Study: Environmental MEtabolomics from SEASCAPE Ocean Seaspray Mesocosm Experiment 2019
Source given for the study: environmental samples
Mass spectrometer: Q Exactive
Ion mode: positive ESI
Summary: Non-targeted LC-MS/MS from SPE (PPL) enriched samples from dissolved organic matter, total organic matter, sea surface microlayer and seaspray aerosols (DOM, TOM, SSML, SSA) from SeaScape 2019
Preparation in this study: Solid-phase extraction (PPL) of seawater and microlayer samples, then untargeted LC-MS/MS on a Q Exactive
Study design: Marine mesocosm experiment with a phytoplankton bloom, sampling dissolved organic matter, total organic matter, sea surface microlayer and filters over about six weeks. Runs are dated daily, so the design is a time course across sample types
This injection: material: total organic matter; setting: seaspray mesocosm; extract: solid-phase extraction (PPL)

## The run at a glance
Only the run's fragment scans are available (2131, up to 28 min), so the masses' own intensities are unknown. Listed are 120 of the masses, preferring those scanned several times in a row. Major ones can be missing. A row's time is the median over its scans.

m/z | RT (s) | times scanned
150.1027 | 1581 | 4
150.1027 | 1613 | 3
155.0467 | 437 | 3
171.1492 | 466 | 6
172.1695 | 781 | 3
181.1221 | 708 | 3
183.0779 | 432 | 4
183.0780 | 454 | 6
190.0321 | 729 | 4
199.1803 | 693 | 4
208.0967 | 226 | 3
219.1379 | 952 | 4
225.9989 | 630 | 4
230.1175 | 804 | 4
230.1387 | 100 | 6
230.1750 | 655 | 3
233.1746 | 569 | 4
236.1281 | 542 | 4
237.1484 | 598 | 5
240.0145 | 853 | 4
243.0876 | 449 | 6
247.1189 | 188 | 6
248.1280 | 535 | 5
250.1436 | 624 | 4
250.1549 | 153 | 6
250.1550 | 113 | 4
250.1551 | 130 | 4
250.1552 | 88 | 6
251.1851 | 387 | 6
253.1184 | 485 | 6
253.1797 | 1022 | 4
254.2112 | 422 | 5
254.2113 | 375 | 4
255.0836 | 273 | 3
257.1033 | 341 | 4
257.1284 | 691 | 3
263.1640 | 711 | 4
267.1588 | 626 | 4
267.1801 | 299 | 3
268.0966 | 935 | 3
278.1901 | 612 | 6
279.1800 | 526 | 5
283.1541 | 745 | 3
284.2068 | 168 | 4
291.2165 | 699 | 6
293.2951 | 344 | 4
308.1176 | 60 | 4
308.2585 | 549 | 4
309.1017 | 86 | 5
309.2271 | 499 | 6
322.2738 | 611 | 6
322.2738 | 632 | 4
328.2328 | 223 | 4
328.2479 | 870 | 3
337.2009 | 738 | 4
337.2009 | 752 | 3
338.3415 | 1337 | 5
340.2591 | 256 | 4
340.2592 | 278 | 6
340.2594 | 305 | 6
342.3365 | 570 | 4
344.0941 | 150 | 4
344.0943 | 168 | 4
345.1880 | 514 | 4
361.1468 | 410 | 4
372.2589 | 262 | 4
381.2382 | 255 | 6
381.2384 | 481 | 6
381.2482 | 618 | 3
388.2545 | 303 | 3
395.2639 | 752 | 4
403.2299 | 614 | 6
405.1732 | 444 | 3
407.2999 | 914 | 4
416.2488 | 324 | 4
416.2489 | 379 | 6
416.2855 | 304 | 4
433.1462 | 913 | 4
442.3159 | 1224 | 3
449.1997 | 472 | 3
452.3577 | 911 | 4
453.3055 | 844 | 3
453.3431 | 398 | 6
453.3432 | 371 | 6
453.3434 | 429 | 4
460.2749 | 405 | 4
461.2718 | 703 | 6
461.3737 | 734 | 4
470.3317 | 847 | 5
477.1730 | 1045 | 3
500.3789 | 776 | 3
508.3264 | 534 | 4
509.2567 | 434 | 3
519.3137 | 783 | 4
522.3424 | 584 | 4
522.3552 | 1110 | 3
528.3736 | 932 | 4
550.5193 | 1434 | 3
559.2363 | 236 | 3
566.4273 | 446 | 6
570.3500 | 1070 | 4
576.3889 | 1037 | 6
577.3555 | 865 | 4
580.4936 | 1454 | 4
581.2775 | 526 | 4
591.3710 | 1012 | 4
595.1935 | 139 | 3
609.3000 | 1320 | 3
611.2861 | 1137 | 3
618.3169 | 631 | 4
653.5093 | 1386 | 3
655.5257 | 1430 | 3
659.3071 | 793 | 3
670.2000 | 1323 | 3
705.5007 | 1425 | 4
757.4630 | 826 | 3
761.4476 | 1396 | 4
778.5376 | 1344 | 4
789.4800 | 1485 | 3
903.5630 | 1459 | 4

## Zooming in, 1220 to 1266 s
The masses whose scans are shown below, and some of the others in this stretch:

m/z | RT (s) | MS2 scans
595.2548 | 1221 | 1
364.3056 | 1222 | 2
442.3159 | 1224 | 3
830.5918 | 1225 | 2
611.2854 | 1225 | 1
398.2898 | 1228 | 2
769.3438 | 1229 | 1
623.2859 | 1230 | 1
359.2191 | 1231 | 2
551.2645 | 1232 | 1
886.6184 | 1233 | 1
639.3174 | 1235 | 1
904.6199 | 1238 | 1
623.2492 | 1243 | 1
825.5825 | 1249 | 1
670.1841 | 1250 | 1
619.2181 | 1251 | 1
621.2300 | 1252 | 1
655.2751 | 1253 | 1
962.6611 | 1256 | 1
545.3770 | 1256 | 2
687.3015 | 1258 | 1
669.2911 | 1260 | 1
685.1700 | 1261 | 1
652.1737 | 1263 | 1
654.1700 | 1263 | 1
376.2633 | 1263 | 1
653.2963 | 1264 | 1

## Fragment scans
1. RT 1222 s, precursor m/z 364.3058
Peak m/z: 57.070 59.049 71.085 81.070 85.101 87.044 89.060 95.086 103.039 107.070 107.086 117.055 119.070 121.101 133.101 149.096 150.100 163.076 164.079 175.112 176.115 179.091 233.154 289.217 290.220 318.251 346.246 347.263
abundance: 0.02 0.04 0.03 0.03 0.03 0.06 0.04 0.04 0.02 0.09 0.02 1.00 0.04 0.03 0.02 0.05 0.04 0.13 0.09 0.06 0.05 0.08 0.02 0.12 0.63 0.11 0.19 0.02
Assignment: C19H42NO5+; most likely C19H38O5 as [M+NH4]+. No structure assigned.

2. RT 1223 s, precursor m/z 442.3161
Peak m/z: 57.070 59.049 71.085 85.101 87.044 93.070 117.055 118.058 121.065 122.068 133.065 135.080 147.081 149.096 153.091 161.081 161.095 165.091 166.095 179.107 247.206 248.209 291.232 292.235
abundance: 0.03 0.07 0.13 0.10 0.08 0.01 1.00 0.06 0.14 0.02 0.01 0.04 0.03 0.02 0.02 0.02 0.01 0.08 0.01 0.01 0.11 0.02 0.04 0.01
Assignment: [M+NH4]+ of C24H40O6; a weak lead is CCCCCCCCCc1ccc(OCCOCCOCCOCC(=O)OC)cc1 or something close to it. (p = 0.52).
Chance of each structure for C24H40O6 [M+NH4]+:
- CCCCCCCCCc1ccc(OCCOCCOCCOCC(=O)OC)cc1: 43%
- CCCCCCC(C)(C)c1ccc(OCCOCCOCCOCC(=O)OC)cc1 (in silico): 4%
- other: 53%
Peaks:
- 59.049 = C3H7O+
- 71.085 = C5H11+
- 85.101 = C6H13+
- 87.044 = C4H7O2+
- 117.055 = C5H9O3+
- 121.065 = C8H9O+
- 165.091 = C10H13O2+
- 247.206 = C17H27O+
- 291.232 = C19H31O2+

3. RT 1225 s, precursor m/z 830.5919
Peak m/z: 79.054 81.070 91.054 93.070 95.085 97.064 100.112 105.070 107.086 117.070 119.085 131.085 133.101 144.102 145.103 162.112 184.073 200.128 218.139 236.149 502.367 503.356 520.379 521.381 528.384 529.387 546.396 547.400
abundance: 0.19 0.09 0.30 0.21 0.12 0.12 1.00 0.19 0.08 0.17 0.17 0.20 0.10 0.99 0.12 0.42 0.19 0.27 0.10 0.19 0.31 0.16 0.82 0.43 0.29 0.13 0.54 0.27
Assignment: Fragments are those of a DGTS or DGTA betaine lipid. Mass fits DGTS 42:11, C52H79NO7, as [M+H]+.
Peaks:
- 79.054 = C6H7+
- 81.070 = C6H9+
- 91.054 = C7H7+
- 93.070 = C7H9+
- 95.085 = C7H11+
- 97.064 = C6H9O+
- 100.112 = C6H14N+
- 105.070 = C8H9+
- 107.086 = C8H11+
- 117.070 = C9H9+
- 119.085 = C9H11+
- 131.085 = C10H11+
- 133.101 = C10H13+
- 144.102 = C7H14NO2+
- 162.112 = C7H16NO3+
- 200.128 = C10H18NO3+
- 218.139 = C10H20NO4+
- 236.149 = C10H22NO5+
- 502.367 = C34H48NO2+
- 520.379 = C34H50NO3+
- 528.384 = C36H50NO2+
- 547.400 = C33H55O6+

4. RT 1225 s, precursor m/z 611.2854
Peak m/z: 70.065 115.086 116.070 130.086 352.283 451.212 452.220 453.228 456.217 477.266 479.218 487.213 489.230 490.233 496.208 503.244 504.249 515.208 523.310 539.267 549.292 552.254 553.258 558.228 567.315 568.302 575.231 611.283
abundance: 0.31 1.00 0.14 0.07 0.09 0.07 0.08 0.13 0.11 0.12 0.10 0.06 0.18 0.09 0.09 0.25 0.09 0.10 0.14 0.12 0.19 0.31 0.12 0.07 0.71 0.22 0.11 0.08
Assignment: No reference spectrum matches. Formula: undetermined. By mass alone: 130.086 C6H12NO2+, 116.070 C5H10NO2+, 115.086 C5H11N2O+, 70.065 C4H8N+.

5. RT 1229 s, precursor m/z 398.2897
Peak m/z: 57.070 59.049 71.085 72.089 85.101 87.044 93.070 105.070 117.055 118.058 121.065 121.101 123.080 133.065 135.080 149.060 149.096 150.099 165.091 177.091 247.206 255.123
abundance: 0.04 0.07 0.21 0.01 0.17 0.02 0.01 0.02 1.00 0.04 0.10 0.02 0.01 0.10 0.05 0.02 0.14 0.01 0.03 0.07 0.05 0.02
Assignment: [M+NH4]+ of C22H36O5; a weak lead is methyl 2-[2-[2-(4-nonylphenoxy)ethoxy]ethoxy]acetate, CCCCCCCCCc1ccc(OCCOCCOCC(=O)OC)cc1 or something close to it. (p = 0.50).
Peaks:
- 57.070 = C4H9+
- 59.049 = C3H7O+
- 71.085 = C5H11+
- 85.101 = C6H13+
- 117.055 = C5H9O3+
- 121.065 = C8H9O+
- 133.065 = C9H9O+
- 135.080 = C9H11O+
- 149.096 = C10H13O+
- 177.091 = C11H13O2+
- 247.206 = C17H27O+

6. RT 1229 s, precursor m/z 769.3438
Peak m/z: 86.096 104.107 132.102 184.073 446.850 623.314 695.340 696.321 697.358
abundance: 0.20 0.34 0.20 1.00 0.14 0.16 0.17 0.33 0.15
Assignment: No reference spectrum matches. Formula: undetermined. By mass alone: 132.102 C6H14NO2+, 104.107 C5H14NO+, 86.096 C5H12N+.

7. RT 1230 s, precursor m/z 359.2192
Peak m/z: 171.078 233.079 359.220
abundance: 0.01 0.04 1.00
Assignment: Composition C20H32NaO4+; not identified further. (p = 0.98).
Peaks:
- 171.078 = C10H12NaO+
- 233.079 = C11H14NaO4+
- 359.220 = C20H32NaO4+ precursor

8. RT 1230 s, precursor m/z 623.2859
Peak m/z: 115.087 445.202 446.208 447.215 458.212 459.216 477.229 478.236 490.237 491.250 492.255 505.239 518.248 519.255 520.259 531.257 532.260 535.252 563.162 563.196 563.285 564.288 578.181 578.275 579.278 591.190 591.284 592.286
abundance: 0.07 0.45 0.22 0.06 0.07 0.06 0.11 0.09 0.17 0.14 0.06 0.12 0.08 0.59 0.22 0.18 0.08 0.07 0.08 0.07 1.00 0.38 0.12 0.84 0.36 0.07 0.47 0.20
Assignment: Best ion formula, uncertain: C36H39N4O6+. A better scan would help confirm this.

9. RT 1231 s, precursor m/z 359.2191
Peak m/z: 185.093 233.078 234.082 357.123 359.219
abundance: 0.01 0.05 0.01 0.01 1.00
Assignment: Composition C20H32NaO4+; not identified further. (p = 0.98).
Peaks:
- 185.093 = C11H14NaO+
- 233.078 = C11H14NaO4+
- 359.219 = C20H32NaO4+ precursor

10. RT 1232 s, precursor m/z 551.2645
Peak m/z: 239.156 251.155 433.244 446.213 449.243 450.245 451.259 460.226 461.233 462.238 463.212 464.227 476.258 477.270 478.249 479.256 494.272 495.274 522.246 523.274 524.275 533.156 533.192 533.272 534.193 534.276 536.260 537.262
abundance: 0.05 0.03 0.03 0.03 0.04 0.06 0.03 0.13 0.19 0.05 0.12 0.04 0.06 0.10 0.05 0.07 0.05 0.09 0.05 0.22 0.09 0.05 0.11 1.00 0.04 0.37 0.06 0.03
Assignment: Best ion formula, uncertain: C33H35N4O4+. A better scan would help confirm this.

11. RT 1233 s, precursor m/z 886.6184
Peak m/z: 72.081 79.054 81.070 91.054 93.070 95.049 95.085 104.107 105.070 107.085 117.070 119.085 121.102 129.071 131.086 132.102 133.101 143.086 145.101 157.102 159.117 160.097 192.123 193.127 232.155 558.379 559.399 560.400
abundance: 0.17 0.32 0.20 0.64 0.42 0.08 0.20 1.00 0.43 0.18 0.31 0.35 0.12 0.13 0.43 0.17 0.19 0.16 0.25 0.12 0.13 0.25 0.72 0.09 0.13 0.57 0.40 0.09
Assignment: Best ion formula, uncertain: C55H84NO8+.
Peaks:
- 72.081 = C4H10N+
- 79.054 = C6H7+
- 81.070 = C6H9+
- 91.054 = C7H7+
- 93.070 = C7H9+
- 95.049 = C6H7O+
- 95.085 = C7H11+
- 104.107 = C5H14NO+
- 105.070 = C8H9+
- 107.085 = C8H11+
- 117.070 = C9H9+
- 119.085 = C9H11+
- 121.102 = C9H13+
- 129.071 = C10H9+
- 131.086 = C10H11+
- 132.102 = C6H14NO2+
- 133.101 = C10H13+
- 143.086 = C11H11+
- 145.101 = C11H13+
- 157.102 = C12H13+
- 159.117 = C12H15+
- 160.097 = C7H14NO3+
- 192.123 = C8H18NO4+
- 232.155 = C11H22NO4+
- 558.379 = C33H52NO6+
- 559.399 = C34H55O6+

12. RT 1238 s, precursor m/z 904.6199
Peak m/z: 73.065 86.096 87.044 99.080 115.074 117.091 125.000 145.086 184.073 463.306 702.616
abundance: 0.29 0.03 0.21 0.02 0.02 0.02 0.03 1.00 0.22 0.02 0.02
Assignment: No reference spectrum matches. Formula: undetermined. By mass alone: 145.086 C7H13O3+, 87.044 C4H7O2+, 73.065 C4H9O+.

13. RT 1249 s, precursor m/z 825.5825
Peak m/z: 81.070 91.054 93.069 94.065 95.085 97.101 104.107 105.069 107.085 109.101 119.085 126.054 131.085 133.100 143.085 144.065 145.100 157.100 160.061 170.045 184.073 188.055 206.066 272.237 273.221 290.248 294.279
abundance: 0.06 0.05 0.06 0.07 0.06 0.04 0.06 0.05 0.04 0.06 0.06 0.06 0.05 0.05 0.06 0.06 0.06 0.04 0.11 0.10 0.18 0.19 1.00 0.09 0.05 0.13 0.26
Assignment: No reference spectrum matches. Formula: undetermined. By mass alone: 170.045 C7H8NO4+, 160.061 C6H10NO4+, 126.054 C6H8NO2+, 119.085 C9H11+, 109.101 C8H13+, 104.107 C5H14NO+, 94.065 C6H8N+, 93.069 C7H9+, 81.070 C6H9+.

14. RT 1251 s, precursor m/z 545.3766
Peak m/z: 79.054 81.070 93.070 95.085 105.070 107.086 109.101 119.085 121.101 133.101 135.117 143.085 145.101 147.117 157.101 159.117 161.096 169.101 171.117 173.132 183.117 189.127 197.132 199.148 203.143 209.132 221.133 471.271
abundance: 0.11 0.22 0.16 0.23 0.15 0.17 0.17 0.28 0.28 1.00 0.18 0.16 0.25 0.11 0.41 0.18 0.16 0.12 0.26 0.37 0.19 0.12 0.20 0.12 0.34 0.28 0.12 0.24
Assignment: C40H49O+; most likely C40H48O as [M+H]+. No structure assigned. (p = 0.73). Class: Prenol lipids.
Peaks:
- 79.054 = C6H7+
- 81.070 = C6H9+
- 93.070 = C7H9+
- 95.085 = C7H11+
- 105.070 = C8H9+
- 107.086 = C8H11+
- 109.101 = C8H13+
- 119.085 = C9H11+
- 121.101 = C9H13+
- 133.101 = C10H13+
- 135.117 = C10H15+
- 143.085 = C11H11+
- 145.101 = C11H13+
- 147.117 = C11H15+
- 157.101 = C12H13+
- 159.117 = C12H15+
- 161.096 = C11H13O+
- 169.101 = C13H13+
- 171.117 = C13H15+
- 173.132 = C13H17+
- 183.117 = C14H15+
- 189.127 = C13H17O+
- 197.132 = C15H17+
- 199.148 = C15H19+
- 203.143 = C14H19O+
- 209.132 = C16H17+
- 221.133 = C17H17+

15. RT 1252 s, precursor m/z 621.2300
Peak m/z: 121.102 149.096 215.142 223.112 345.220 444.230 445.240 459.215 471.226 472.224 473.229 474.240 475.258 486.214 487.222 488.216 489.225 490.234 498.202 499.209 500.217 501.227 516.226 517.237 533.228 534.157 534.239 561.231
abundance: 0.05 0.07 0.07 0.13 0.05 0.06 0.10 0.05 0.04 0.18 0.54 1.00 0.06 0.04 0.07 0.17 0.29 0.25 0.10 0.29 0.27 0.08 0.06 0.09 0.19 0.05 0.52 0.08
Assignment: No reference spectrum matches. Formula: undetermined. By mass alone: 149.096 C10H13O+, 121.102 C9H13+.

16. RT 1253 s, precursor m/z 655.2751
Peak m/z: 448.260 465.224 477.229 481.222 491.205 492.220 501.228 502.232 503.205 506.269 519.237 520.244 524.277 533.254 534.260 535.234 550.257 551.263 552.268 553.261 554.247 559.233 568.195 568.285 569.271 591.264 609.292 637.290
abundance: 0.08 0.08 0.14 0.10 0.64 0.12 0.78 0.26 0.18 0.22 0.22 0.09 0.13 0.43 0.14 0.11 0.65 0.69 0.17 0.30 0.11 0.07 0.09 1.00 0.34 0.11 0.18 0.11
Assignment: Best ion formula, uncertain: C36H39N4O8+. A better scan would help confirm this. (p = 0.84).
Peaks:
- 448.260 = C27H34N3O3+
- 477.229 = C30H29N4O2+
- 491.205 = C27H29N3O6+•
- 503.205 = C30H31O7+
- 506.269 = C34H36NO3+
- 520.244 = C29H34N3O6+
- 524.277 = C32H36N4O3+•
- 535.234 = C32H31N4O4+
- 568.195 = C33H30NO8+ loss of C3H9N3

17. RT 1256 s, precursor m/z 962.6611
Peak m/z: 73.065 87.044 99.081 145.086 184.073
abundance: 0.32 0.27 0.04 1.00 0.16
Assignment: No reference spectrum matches. Formula: undetermined. By mass alone: 145.086 C7H13O3+, 87.044 C4H7O2+, 73.065 C4H9O+.

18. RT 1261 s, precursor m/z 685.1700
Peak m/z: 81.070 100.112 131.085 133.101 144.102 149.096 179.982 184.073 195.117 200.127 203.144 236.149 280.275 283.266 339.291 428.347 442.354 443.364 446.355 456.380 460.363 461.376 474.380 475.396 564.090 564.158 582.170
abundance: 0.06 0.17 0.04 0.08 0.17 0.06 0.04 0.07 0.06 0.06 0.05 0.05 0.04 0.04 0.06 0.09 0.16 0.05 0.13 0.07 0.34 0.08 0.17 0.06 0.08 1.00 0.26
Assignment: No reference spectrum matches. Formula: undetermined. By mass alone: 149.096 C10H13O+, 144.102 C7H14NO2+, 133.101 C10H13+, 100.112 C6H14N+, 81.070 C6H9+.

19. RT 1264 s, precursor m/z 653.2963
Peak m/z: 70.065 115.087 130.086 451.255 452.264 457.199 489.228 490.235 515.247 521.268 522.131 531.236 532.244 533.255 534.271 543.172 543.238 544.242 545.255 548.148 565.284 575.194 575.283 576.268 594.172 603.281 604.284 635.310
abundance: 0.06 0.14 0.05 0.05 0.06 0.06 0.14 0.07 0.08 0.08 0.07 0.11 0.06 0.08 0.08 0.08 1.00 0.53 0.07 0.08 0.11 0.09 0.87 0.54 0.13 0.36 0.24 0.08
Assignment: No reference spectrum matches. Formula: undetermined. By mass alone: 130.086 C6H12NO2+, 115.087 C5H11N2O+, 70.065 C4H8N+.

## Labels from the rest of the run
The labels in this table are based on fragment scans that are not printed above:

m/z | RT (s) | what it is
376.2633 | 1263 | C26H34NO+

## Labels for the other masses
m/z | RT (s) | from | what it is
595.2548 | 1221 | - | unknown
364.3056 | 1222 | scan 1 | probably C19H38O5 [M+NH4]+
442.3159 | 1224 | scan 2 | tentatively CCCCCCCCCc1ccc(OCCOCCOCCOCC(=O)OC)cc1 or an isomer, C24H40O6 [M+NH4]+, usually a lab contaminant
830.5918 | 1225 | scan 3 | DGTS 42:11, C52H79NO7 [M+H]+
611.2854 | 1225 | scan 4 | unknown
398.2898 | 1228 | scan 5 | tentatively methyl 2-[2-[2-(4-nonylphenoxy)ethoxy]ethoxy]acetate or an isomer, C22H36O5 [M+NH4]+, usually a lab contaminant
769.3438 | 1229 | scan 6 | unknown
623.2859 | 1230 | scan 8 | tentatively C36H39N4O6+
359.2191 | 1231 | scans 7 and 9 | C20H32NaO4+
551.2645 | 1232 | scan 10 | tentatively C33H35N4O4+
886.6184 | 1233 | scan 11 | tentatively C55H84NO8+
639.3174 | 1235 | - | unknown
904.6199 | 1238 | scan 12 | unknown
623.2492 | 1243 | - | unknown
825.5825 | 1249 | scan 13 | unknown
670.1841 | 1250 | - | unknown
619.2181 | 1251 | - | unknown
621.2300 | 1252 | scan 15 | unknown
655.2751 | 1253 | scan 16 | tentatively C36H39N4O8+
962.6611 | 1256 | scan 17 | unknown
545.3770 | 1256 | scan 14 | probably C40H48O [M+H]+
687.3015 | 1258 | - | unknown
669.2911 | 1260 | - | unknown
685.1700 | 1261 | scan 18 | unknown
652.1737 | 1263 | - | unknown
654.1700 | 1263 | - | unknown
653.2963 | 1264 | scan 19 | unknown